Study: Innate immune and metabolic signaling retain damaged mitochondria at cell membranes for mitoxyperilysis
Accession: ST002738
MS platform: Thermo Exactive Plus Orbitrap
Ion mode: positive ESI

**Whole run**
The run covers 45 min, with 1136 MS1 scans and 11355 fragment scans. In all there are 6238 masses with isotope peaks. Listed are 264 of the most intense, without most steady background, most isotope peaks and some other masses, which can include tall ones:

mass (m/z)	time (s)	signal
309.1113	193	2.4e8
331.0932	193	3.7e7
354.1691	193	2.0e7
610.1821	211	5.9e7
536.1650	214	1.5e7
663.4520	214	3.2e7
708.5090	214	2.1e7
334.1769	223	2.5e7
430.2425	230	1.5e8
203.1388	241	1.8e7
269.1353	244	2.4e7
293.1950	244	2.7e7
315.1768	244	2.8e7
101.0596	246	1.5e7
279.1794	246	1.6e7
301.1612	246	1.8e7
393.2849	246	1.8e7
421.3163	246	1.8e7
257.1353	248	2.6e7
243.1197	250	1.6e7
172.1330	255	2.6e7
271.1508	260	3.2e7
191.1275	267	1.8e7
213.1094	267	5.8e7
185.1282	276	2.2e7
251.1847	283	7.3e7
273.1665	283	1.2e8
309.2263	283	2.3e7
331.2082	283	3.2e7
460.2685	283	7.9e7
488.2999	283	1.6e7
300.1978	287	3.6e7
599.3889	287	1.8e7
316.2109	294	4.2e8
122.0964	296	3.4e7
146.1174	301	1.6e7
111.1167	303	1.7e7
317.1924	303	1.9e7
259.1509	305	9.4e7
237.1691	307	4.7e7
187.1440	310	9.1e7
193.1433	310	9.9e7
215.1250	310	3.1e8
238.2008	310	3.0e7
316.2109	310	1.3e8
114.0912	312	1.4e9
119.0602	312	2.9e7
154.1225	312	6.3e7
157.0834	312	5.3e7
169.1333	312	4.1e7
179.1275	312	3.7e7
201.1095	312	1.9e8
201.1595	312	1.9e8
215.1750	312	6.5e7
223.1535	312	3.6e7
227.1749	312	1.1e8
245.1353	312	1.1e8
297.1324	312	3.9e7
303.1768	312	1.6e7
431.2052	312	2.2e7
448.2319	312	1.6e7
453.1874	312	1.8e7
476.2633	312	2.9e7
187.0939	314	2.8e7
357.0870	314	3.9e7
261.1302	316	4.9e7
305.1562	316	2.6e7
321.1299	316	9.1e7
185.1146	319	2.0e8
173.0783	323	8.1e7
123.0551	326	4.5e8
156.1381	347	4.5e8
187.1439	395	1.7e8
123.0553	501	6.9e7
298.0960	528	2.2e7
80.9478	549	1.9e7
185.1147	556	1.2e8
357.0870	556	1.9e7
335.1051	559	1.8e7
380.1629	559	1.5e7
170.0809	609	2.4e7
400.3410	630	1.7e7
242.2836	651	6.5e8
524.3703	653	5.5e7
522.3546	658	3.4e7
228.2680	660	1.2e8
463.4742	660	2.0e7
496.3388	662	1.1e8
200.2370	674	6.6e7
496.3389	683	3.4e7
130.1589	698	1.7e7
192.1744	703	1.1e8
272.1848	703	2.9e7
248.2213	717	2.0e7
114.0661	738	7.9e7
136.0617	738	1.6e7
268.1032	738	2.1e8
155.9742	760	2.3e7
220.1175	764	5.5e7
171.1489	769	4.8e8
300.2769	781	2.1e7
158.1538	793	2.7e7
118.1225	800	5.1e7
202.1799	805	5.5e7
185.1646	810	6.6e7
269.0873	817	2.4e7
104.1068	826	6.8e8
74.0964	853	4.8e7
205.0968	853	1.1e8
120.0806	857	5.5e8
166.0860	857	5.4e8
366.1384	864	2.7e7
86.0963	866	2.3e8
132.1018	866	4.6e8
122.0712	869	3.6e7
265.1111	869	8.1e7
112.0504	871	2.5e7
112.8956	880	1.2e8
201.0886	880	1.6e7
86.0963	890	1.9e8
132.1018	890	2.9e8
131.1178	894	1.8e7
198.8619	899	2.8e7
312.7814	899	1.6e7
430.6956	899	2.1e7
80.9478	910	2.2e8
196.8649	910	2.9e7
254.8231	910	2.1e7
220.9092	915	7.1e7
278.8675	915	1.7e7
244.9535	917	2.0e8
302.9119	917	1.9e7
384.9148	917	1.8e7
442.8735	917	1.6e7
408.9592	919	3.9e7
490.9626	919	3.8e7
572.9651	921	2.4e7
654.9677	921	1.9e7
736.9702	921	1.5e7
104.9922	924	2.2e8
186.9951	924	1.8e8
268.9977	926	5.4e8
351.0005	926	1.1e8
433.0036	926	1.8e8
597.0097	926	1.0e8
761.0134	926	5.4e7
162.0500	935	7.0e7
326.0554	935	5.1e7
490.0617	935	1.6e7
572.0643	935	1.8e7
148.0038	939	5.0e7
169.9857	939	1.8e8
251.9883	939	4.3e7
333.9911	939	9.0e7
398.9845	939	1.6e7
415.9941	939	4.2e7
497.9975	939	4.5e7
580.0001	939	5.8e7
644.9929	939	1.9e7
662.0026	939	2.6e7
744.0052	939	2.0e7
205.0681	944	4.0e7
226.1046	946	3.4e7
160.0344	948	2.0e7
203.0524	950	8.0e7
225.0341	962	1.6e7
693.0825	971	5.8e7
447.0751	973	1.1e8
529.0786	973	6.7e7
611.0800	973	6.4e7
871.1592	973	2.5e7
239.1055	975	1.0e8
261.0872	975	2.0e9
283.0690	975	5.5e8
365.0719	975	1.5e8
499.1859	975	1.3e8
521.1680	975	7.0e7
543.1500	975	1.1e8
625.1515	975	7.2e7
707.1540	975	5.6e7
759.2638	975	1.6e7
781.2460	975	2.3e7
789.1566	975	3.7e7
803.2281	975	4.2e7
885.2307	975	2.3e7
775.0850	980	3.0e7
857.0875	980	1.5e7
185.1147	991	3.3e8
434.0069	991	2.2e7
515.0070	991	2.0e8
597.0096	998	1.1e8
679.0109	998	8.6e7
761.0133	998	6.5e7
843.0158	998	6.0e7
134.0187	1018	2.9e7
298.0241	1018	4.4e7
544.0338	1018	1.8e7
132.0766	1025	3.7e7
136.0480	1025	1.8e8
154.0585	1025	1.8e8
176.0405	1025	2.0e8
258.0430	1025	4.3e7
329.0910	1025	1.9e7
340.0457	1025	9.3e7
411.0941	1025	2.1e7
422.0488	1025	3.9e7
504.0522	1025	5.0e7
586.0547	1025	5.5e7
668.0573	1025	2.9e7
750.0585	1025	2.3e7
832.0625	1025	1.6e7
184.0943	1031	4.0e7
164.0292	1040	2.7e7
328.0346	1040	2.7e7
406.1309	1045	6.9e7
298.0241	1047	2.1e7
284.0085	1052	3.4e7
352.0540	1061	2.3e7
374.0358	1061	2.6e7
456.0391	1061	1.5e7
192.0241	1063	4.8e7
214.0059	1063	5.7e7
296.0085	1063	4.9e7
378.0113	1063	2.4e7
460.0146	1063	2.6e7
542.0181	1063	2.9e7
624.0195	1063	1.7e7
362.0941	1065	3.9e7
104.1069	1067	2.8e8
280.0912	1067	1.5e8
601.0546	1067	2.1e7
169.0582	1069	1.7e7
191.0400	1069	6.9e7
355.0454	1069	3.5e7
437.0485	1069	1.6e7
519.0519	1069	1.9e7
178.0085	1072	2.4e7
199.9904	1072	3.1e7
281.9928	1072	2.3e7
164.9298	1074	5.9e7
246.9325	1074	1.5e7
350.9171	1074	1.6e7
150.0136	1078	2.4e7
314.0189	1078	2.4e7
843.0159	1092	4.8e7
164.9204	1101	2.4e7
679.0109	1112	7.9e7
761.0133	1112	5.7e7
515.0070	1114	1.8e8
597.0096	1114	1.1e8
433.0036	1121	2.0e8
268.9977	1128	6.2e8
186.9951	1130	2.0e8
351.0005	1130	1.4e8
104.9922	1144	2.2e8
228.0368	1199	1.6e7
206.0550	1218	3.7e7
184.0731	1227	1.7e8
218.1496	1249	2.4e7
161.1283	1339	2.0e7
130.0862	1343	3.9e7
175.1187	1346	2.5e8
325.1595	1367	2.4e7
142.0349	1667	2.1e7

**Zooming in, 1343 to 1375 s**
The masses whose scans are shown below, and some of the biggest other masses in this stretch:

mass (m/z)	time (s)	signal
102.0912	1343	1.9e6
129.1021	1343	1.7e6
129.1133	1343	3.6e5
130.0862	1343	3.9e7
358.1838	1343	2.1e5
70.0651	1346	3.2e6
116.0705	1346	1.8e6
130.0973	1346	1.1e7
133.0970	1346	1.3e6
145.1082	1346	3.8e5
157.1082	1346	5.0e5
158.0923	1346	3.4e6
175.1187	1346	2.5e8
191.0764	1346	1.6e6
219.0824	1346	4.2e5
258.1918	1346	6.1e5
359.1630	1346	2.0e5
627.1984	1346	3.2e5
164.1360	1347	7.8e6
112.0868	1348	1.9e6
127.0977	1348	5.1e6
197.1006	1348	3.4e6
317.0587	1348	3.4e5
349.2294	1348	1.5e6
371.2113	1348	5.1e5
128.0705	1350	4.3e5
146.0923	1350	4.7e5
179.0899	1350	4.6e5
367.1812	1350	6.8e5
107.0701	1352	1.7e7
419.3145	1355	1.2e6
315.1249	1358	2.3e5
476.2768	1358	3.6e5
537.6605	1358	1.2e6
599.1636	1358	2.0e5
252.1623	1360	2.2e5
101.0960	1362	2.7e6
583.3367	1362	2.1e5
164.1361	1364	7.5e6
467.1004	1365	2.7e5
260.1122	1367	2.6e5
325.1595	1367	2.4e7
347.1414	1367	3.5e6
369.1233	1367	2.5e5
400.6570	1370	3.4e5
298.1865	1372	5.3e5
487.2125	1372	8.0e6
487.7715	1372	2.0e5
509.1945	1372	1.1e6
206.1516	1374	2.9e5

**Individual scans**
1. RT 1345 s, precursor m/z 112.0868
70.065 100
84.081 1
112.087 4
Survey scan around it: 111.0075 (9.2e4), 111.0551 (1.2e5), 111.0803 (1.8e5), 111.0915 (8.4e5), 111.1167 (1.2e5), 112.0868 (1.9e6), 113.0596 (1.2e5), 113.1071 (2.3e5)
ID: Ion formula C5H10N3+; adduct and structure open.
Peaks: 70.065 C4H8N+; 112.087 precursor

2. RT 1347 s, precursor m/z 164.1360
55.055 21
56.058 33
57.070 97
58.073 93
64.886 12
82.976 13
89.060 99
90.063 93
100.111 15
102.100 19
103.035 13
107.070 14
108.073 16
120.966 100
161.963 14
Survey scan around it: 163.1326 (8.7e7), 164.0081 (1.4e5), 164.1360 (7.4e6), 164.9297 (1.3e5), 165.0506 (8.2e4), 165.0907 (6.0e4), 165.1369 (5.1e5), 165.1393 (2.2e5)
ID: Neutral losses: C4H8 to 108.073.

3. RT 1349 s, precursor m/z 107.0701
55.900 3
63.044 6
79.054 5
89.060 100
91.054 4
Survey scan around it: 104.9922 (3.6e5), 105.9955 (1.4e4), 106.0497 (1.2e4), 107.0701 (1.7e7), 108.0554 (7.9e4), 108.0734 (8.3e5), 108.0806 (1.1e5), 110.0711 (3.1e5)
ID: [M+H]+ of C4H10O3, probably Diethylene glycol, OCCOCCO.
Peaks: 63.044 C2H7O2+; 89.060 C4H9O2+
Possible structures for C4H10O3 [M+H]+ (probability): 71% Diethylene glycol, OCCOCCO; 29% none of these

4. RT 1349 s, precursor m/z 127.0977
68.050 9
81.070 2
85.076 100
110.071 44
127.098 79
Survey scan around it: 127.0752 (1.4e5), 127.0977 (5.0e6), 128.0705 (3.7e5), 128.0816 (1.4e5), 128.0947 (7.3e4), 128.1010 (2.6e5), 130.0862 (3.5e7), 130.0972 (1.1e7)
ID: C5H11N4+; most likely C5H10N4 as [M+H]+. No structure assigned.
Peaks: 68.050 C4H6N+; 85.076 C4H9N2+; 110.071 C5H8N3+; 127.098 precursor
Possible structures for C5H10N4 [M+H]+ (probability): 49% 2-(3-cyanopropyl)guanidine, N#CCCCN=C(N)N; 4% 5,6-dihydro-1H-pyridazine-2-carboximidamide, N=C(N)N1C=CCCN1; 47% none of these

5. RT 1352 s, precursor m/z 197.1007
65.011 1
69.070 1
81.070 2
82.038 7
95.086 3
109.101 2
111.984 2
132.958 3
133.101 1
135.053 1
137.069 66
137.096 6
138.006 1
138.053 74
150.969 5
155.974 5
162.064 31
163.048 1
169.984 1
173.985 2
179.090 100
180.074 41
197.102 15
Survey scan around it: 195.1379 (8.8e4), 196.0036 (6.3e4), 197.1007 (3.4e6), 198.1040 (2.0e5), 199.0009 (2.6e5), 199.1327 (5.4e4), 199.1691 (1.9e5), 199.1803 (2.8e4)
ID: [M+Na]+, C6H14N4O2, C(CNC(=N)N)CC(N)C(=O)O, Arginine [level 2].
Peaks: 137.069 C5H10N2NaO+; 138.053 C5H9NNaO2+; 179.090 C6H12N4NaO+; 180.074 C6H11N3NaO2+; 197.102 precursor

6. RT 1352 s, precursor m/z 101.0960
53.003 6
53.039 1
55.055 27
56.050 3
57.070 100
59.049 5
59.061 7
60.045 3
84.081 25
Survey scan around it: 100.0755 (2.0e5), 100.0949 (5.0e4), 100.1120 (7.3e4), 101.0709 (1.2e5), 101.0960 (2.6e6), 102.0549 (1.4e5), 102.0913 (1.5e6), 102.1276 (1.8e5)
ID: Neutral losses: C2H6O to 55.055. By mass alone: 59.061 C2H7N2+, 59.049 C3H7O+, 57.070 C4H9+, 55.055 C4H7+.

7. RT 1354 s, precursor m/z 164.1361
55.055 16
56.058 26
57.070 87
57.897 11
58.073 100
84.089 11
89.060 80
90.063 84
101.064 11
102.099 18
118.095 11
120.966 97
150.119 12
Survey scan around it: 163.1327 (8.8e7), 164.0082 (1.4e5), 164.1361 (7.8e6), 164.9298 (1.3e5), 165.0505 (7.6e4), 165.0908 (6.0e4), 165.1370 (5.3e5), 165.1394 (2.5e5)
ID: Neutral losses: C2H6O to 118.095.

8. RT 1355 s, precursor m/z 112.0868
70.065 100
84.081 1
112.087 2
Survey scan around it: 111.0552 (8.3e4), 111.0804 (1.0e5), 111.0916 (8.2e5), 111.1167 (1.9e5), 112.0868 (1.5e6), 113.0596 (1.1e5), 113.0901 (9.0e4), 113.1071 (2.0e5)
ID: Ion formula C5H10N3+; adduct and structure open. This scan alone may not settle the call.
Peaks: 70.065 C4H8N+; 112.087 precursor

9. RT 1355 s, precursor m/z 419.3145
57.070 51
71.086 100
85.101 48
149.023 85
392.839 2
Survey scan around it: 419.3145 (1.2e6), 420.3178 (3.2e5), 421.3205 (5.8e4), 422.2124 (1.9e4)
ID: Formula only (level 4): ion C26H43O4+; adduct uncertain.
Peaks: 57.070 C4H9+; 71.086 C5H11+; 85.101 C6H13+; 149.023 C8H5O3+

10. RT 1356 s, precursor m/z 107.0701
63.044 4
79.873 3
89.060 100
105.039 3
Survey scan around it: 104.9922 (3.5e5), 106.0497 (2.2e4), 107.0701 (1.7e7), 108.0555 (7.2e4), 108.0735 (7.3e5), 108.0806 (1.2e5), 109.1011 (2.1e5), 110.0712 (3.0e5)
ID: Ion formula C4H11O3+; adduct and structure open.
Peaks: 89.060 C4H9O2+
Possible structures for C4H10O3 [M+H]+ (probability): 11% Diethylene glycol, OCCOCCO; 8% 1,2,4-Butanetriol, OCCC(O)CO; 4% 3-methoxypropane-1,2-diol, COCC(O)CO; 77% none of these

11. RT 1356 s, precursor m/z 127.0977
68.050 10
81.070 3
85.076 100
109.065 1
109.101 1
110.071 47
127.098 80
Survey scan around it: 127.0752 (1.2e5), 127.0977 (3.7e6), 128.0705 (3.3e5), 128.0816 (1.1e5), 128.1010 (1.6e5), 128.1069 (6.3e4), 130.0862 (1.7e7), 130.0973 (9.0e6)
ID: C5H11N4+; most likely C5H10N4 as [M+H]+. No structure assigned.
Peaks: 68.050 C4H6N+; 85.076 C4H9N2+; 110.071 C5H8N3+; 127.098 precursor
Possible structures for C5H10N4 [M+H]+ (probability): 49% 2-(3-cyanopropyl)guanidine, N#CCCCN=C(N)N; 4% 5,6-dihydro-1H-pyridazine-2-carboximidamide, N=C(N)N1C=CCCN1; 47% none of these

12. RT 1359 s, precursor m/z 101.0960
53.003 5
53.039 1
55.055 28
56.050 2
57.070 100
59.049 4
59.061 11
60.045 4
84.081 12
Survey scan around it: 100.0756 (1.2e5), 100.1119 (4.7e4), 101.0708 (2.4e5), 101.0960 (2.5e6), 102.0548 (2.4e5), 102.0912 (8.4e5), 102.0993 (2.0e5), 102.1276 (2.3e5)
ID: Neutral losses: C2H6O to 55.055. By mass alone: 59.061 C2H7N2+, 57.070 C4H9+, 55.055 C4H7+.

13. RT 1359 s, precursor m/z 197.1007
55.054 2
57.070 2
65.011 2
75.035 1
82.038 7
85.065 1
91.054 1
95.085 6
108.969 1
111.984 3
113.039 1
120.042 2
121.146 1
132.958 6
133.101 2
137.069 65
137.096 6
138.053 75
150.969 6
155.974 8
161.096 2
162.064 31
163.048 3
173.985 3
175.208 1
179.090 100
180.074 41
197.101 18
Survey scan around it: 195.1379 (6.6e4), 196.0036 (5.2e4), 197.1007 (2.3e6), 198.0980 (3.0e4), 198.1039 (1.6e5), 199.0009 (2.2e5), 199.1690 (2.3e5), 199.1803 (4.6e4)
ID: Level 2: Arginine | C6H14N4O2 | [M+Na]+ | N=C(N)NCCCC(N)C(=O)O.
Peaks: 120.042 C5H7NNaO+; 137.069 C5H10N2NaO+; 138.053 C5H9NNaO2+; 179.090 C6H12N4NaO+; 180.074 C6H11N3NaO2+; 197.101 precursor

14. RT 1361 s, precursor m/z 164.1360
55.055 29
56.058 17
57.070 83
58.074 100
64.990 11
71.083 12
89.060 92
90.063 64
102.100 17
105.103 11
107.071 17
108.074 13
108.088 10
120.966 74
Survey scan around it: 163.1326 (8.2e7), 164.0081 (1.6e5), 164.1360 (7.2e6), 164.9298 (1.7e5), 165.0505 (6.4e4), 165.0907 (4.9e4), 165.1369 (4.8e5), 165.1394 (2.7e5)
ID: Neutral losses: C4H8 to 108.074.

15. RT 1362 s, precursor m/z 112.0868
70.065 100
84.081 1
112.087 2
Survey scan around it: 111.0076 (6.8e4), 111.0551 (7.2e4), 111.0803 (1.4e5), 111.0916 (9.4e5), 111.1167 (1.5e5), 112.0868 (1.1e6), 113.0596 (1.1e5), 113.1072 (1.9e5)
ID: Ion formula C5H10N3+; adduct and structure open. This scan alone may not settle the call.
Peaks: 70.065 C4H8N+; 112.087 precursor

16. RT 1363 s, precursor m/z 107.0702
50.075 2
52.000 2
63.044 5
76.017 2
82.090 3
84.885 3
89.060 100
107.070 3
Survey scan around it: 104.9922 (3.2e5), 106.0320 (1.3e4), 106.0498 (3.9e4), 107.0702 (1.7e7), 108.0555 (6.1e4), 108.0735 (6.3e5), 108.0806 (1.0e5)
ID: Ion formula C4H11O3+; adduct and structure open. Class: Organooxygen compounds.
Peaks: 63.044 C2H7O2+; 89.060 C4H9O2+; 107.070 precursor

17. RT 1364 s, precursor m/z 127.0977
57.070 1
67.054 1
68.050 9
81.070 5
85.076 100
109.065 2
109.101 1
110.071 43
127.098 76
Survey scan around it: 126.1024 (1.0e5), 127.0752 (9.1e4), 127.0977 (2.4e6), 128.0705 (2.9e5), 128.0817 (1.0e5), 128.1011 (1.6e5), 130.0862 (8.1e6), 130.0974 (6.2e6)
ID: C5H11N4+; most likely C5H10N4 as [M+H]+. No structure assigned. Class: Organonitrogen compounds.
Peaks: 68.050 C4H6N+; 85.076 C4H9N2+; 110.071 C5H8N3+; 127.098 precursor
Possible structures for C5H10N4 [M+H]+ (probability): 49% 2-(3-cyanopropyl)guanidine, N#CCCCN=C(N)N; 4% 5,6-dihydro-1H-pyridazine-2-carboximidamide, N=C(N)N1C=CCCN1; 47% none of these

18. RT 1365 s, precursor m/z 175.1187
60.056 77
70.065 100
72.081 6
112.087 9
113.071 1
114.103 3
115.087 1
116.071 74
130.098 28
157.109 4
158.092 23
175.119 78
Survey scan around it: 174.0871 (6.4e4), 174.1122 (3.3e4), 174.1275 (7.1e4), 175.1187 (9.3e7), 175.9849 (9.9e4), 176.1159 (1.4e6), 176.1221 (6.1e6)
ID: This mass peaks at the same time as that of scan 5, and the two masses fit one molecule, C6H14N4O2, as [M+Na]+ there and [M+H]+ here. Putatively Arginine (C6H14N4O2, [M+H]+): N=C(N)NCCCC(N)C(=O)O.
Peaks: 70.065 C4H8N+; 72.081 C4H10N+; 112.087 C5H10N3+; 113.071 C5H9N2O+; 114.103 C5H12N3+; 115.087 C5H11N2O+; 116.071 C5H10NO2+ (piece *CCCC(N)C(=O)O); 130.098 C5H12N3O+; 157.109 C6H13N4O+; 158.092 C6H12N3O2+; 175.119 precursor

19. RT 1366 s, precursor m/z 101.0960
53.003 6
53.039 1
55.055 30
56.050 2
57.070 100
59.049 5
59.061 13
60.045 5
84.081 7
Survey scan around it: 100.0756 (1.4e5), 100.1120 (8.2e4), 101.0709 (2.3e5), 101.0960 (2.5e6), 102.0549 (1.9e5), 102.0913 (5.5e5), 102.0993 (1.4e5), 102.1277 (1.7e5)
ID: C6H13O+; most likely C6H12O as [M+H]+. No structure assigned.
Peaks: 55.055 C4H7+; 57.070 C4H9+; 59.049 C3H7O+
Possible structures (probability): 16% n-Butyl vinyl ether, C=COCCCC as [M+H]+; 4% 2-Butoxyethanol, CCCCOCCO as [M+H-H2O]+; 4% 1-ethenoxy-2-methylpropane, C=COCC(C)C as [M+H]+; 3% 3-methylpentanal, CCC(C)CC=O as [M+H]+; 3% 3,3-Dimethylbutyraldehyde, CC(C)(C)CC=O as [M+H]+; 70% none of these

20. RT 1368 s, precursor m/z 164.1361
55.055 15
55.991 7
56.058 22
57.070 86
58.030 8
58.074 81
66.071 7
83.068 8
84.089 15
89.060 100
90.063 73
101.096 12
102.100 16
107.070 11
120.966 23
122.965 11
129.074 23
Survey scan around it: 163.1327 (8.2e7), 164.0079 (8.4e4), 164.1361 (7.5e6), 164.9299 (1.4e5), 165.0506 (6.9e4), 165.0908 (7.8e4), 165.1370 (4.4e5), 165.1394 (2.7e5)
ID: Unknown.

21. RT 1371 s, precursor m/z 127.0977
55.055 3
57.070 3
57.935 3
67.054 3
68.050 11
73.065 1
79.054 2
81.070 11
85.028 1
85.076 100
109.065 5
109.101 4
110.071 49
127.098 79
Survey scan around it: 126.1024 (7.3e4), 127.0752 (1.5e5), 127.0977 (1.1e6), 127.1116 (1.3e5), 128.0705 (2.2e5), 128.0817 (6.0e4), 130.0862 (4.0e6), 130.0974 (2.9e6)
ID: C5H11N4+; most likely C5H10N4 as [M+H]+. No structure assigned.
Peaks: 68.050 C4H6N+; 85.076 C4H9N2+; 110.071 C5H8N3+; 127.098 precursor
Possible structures for C5H10N4 [M+H]+ (probability): 49% 2-(3-cyanopropyl)guanidine, N#CCCCN=C(N)N; 4% 5,6-dihydro-1H-pyridazine-2-carboximidamide, N=C(N)N1C=CCCN1; 47% none of these

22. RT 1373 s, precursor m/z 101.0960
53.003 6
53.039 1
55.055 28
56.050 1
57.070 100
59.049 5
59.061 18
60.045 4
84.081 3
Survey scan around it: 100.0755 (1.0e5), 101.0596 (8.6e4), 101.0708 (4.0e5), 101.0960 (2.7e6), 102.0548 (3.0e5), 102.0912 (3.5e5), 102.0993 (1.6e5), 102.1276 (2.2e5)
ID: C6H13O+; most likely C6H12O as [M+H]+. No structure assigned.
Peaks: 55.055 C4H7+; 57.070 C4H9+; 59.049 C3H7O+
Possible structures (probability): 16% n-Butyl vinyl ether, C=COCCCC as [M+H]+; 4% 2-Butoxyethanol, CCCCOCCO as [M+H-H2O]+; 4% 1-ethenoxy-2-methylpropane, C=COCC(C)C as [M+H]+; 3% 3-methylpentanal, CCC(C)CC=O as [M+H]+; 3% 3,3-Dimethylbutyraldehyde, CC(C)(C)CC=O as [M+H]+; 70% none of these

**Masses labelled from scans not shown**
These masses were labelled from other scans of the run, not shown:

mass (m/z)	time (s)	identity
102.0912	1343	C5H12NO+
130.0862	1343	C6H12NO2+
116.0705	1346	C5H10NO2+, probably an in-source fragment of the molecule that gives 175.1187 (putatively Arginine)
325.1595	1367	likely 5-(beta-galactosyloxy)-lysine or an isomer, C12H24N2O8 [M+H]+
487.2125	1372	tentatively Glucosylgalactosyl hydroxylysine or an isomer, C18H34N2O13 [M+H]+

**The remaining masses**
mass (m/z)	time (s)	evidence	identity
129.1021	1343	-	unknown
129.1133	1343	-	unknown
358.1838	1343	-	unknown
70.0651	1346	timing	probably an in-source fragment of the molecule that gives 175.1187 (putatively Arginine)
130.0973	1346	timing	probably an in-source fragment of the molecule that gives 175.1187 (putatively Arginine)
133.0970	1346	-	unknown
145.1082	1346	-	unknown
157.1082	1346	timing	probably [M+H-H2O]+ of the molecule that gives 175.1187 (putatively Arginine)
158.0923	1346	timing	probably [M+H-NH3]+ of the molecule that gives 175.1187 (putatively Arginine)
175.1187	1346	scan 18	putatively Arginine, C6H14N4O2 [M+H]+
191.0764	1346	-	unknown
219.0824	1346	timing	probably [M+2Na-H]+ of the molecule that gives 175.1187 (putatively Arginine)
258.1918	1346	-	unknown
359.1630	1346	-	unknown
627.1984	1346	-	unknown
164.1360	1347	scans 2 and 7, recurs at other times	unknown (perhaps background, or a peak's tail)
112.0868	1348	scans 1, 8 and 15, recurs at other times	C5H10N3+ (perhaps background, or a peak's tail)
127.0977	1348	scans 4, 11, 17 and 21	probably C5H10N4 [M+H]+
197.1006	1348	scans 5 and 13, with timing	probably [M+Na]+ of the molecule that gives 175.1187 (putatively Arginine)
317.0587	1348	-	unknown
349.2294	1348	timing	probably [2M+H]+ of the molecule that gives 175.1187 (putatively Arginine)
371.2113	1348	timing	probably [2M+Na]+ of the molecule that gives 175.1187 (putatively Arginine)
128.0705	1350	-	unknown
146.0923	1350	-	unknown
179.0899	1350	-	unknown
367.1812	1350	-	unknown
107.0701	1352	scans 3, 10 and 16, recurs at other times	likely Diethylene glycol, C4H10O3 [M+H]+, usually a lab contaminant (perhaps background, or a peak's tail)
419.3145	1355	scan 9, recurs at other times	C26H43O4+ (perhaps background, or a peak's tail)
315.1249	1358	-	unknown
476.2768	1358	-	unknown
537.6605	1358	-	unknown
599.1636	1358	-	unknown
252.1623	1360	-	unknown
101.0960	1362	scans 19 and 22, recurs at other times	probably C6H12O [M+H]+ (perhaps background, or a peak's tail)
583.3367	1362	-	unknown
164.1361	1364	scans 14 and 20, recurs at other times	unknown (perhaps background, or a peak's tail)
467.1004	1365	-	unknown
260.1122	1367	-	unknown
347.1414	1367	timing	probably [M+Na]+ of the molecule that gives 325.1595 (likely 5-(beta-galactosyloxy)-lysine or an isomer)
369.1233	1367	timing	probably [M+2Na-H]+ of the molecule that gives 325.1595 (likely 5-(beta-galactosyloxy)-lysine or an isomer)
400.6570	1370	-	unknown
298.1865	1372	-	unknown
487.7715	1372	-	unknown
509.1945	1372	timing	probably [M+Na]+ of the molecule that gives 487.2125 (tentatively Glucosylgalactosyl hydroxylysine or an isomer)
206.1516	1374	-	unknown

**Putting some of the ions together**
- At 1346 s, 10 masses probably come from one molecule, putatively Arginine (C6H14N4O2): 175.1187 [M+H]+, 197.1006 [M+Na]+, 157.1082 [M+H-H2O]+, 219.0824 [M+2Na-H]+, 349.2294 [2M+H]+, 371.2113 [2M+Na]+, 158.0923 [M+H-NH3]+, 70.0651 fragment, 116.0705 fragment and 130.0973 fragment.
- At 1367 s, 3 masses probably come from one molecule, likely 5-(beta-galactosyloxy)-lysine or an isomer (C12H24N2O8): 325.1595 [M+H]+, 347.1414 [M+Na]+ and 369.1233 [M+2Na-H]+.
- At 1372 s, 2 masses probably come from one molecule, tentatively Glucosylgalactosyl hydroxylysine or an isomer (C18H34N2O13): 487.2125 [M+H]+ and 509.1945 [M+Na]+.